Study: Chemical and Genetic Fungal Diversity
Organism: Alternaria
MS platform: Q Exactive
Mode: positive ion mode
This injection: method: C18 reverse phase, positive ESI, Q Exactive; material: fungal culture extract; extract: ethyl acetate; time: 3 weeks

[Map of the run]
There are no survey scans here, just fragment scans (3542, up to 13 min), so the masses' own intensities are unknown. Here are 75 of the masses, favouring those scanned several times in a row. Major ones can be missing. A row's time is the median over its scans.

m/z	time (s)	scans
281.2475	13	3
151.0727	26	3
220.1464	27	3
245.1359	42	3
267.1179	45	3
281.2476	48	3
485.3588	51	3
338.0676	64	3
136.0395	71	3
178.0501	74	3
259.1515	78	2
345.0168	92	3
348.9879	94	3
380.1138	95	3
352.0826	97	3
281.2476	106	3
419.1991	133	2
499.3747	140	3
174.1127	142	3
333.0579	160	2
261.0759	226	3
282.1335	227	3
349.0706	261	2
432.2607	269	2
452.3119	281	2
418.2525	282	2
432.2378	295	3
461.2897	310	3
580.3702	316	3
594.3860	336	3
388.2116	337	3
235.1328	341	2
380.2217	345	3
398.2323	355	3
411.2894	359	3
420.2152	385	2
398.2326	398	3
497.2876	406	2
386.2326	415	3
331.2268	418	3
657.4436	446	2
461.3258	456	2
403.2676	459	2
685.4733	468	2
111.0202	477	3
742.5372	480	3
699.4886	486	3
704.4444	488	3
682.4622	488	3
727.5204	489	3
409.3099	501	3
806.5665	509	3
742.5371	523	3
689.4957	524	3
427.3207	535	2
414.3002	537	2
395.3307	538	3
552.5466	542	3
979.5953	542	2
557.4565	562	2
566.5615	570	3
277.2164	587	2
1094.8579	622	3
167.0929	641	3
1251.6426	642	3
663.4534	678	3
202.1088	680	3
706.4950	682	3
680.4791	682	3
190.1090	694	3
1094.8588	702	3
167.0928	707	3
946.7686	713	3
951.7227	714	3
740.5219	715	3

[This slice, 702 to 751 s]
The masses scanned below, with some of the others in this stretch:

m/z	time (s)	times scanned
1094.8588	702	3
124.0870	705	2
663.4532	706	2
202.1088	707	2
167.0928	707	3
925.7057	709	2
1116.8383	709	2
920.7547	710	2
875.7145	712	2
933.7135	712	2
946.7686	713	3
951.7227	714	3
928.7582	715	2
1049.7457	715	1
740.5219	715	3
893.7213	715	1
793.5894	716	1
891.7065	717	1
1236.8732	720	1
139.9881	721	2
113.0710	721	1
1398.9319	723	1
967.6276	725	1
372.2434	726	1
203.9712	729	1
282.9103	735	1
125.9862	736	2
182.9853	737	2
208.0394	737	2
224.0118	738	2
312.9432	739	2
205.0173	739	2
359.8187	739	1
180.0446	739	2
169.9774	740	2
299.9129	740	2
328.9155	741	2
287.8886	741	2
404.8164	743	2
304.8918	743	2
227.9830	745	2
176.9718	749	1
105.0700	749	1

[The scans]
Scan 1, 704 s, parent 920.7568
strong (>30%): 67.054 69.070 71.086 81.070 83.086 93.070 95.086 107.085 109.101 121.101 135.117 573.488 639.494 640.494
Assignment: Low-mass fragments fit 135.117 C10H15+, 121.101 C9H13+, 109.101 C8H13+, 107.085 C8H11+, 95.086 C7H11+, 93.070 C7H9+, 83.086 C6H11+, 81.070 C6H9+, 71.086 C5H11+, 69.070 C5H9+, 67.054 C5H7+.

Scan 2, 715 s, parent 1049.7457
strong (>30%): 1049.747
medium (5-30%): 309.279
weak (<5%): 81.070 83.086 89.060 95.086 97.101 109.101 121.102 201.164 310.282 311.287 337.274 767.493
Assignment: Low-mass fragments fit 121.102 C9H13+, 109.101 C8H13+, 97.101 C7H13+, 95.086 C7H11+, 89.060 C4H9O2+, 83.086 C6H11+, 81.070 C6H9+.

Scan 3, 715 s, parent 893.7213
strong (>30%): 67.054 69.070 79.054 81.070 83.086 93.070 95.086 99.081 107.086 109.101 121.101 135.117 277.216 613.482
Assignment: Best ion formula, uncertain: C55H98NaO7+.
Assigned peaks: 67.054 C5H7+; 69.070 C5H9+; 79.054 C6H7+; 81.070 C6H9+; 83.086 C6H11+; 93.070 C7H9+; 95.086 C7H11+; 99.081 C6H11O+; 107.086 C8H11+; 109.101 C8H13+; 121.101 C9H13+; 135.117 C10H15+; 277.216 C18H29O2+

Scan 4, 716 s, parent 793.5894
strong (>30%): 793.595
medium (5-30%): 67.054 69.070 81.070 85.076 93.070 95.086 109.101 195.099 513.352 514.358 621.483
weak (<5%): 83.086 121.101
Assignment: Low-mass fragments fit 121.101 C9H13+, 109.101 C8H13+, 95.086 C7H11+, 93.070 C7H9+, 85.076 C4H9N2+, 83.086 C6H11+, 81.070 C6H9+, 69.070 C5H9+, 67.054 C5H7+.

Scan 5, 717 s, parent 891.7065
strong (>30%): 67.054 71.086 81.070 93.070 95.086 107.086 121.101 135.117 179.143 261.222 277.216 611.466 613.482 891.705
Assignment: Best ion formula, uncertain: C55H96NaO7+. This ion alone may not settle the call.
Assigned peaks: 67.054 C5H7+; 71.086 C5H11+; 81.070 C6H9+; 93.070 C7H9+; 95.086 C7H11+; 107.086 C8H11+; 121.101 C9H13+; 135.117 C10H15+; 179.143 C12H19O+; 261.222 C18H29O+; 277.216 C18H29O2+; 891.705 C55H96NaO7+ precursor

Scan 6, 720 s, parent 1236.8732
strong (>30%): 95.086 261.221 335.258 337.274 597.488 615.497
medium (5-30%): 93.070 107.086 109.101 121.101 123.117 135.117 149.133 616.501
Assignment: Low-mass fragments fit 149.133 C11H17+, 135.117 C10H15+, 123.117 C9H15+, 121.101 C9H13+, 109.101 C8H13+, 107.086 C8H11+, 95.086 C7H11+, 93.070 C7H9+.

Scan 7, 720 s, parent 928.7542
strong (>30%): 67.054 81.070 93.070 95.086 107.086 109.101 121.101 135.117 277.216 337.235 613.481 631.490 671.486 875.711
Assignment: Best ion formula, uncertain: C55H103NNaO8+. This ion alone may not settle the call.
Assigned peaks: 67.054 C5H7+; 81.070 C6H9+; 93.070 C7H9+; 95.086 C7H11+; 107.086 C8H11+; 109.101 C8H13+; 121.101 C9H13+; 135.117 C10H15+; 277.216 C18H29O2+; 337.235 C18H34NaO4+; 613.481 C37H66NaO5+; 631.490 C37H68NaO6+; 671.486 C39H68NaO7+

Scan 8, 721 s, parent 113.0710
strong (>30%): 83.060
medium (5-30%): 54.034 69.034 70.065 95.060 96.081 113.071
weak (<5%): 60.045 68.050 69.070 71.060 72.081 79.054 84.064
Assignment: Likely formula C5H8N2O ([M+H]+, ion C5H9N2O+).
Assigned peaks: 54.034 C3H4N+ (C2H5NO lost); 69.034 C4H5O+ (CH4N2 lost); 70.065 C4H8N+ (HNCO lost); 83.060 C4H7N2+ (CH2O lost); 95.060 C5H7N2+ (H2O lost); 113.071 C5H9N2O+ precursor

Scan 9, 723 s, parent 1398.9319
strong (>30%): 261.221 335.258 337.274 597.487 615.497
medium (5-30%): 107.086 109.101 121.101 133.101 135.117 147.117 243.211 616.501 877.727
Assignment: Low-mass fragments fit 147.117 C11H15+, 135.117 C10H15+, 133.101 C10H13+, 121.101 C9H13+, 109.101 C8H13+, 107.086 C8H11+.

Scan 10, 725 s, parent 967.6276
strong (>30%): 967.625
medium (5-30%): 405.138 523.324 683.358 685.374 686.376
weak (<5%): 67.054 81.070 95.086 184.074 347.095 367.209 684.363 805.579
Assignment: Low-mass fragments fit 95.086 C7H11+, 81.070 C6H9+, 67.054 C5H7+.

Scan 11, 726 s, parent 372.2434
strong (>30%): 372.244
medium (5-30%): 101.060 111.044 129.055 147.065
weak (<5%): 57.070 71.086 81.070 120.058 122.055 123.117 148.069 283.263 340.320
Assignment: Low-mass fragments fit 147.065 C6H11O4+, 129.055 C6H9O3+, 123.117 C9H15+, 111.044 C6H7O2+, 101.060 C5H9O2+, 81.070 C6H9+, 71.086 C5H11+, 57.070 C4H9+.

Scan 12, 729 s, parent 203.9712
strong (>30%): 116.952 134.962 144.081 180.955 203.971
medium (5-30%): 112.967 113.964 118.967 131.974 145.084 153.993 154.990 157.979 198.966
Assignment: Reads as inorganic or metal-containing ion.

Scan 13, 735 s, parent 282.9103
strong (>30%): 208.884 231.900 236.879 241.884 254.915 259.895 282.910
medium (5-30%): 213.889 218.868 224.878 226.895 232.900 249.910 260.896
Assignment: Reads as inorganic or metal-containing ion.

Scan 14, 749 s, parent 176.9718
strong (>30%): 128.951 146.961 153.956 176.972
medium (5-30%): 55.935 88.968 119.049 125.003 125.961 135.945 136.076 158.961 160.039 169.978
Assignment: Reads as inorganic or metal-containing ion.

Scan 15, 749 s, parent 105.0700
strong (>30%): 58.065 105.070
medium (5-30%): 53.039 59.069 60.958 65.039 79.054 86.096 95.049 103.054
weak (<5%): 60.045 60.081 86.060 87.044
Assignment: Low-mass fragments fit 103.054 C8H7+, 79.054 C6H7+, 65.039 C5H5+, 53.039 C4H5+.

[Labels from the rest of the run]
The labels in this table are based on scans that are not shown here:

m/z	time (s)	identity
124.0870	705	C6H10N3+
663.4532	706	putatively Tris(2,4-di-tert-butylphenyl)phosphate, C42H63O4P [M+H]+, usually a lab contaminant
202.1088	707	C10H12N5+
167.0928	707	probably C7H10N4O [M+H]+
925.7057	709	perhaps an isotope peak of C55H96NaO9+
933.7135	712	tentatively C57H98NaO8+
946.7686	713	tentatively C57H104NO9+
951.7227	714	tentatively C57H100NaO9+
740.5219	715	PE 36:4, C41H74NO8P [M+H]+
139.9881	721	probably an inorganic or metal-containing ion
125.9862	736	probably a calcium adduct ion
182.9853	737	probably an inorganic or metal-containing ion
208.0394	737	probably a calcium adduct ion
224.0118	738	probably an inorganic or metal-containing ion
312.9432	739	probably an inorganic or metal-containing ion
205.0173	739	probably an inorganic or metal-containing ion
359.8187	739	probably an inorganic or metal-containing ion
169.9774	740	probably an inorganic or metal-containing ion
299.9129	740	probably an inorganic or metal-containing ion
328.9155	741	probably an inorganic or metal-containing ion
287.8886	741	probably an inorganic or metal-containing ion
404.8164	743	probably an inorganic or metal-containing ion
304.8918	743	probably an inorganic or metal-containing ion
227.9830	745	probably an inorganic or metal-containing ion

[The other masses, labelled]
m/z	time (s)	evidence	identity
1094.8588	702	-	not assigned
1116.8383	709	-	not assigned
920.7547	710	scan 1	not assigned
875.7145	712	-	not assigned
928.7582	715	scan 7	tentatively C55H103NNaO8+
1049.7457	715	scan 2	not assigned
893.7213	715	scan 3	tentatively C55H98NaO7+
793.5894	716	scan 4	not assigned
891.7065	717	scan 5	tentatively C55H96NaO7+
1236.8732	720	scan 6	not assigned
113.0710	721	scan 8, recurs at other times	probably C5H8N2O [M+H]+ (perhaps background, or a peak's tail)
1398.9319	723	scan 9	not assigned
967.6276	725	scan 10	not assigned
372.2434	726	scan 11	not assigned
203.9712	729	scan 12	probably an inorganic or metal-containing ion
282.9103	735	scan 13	probably an inorganic or metal-containing ion
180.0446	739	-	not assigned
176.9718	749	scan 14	probably an inorganic or metal-containing ion
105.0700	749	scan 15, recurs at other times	not assigned (perhaps background, or a peak's tail)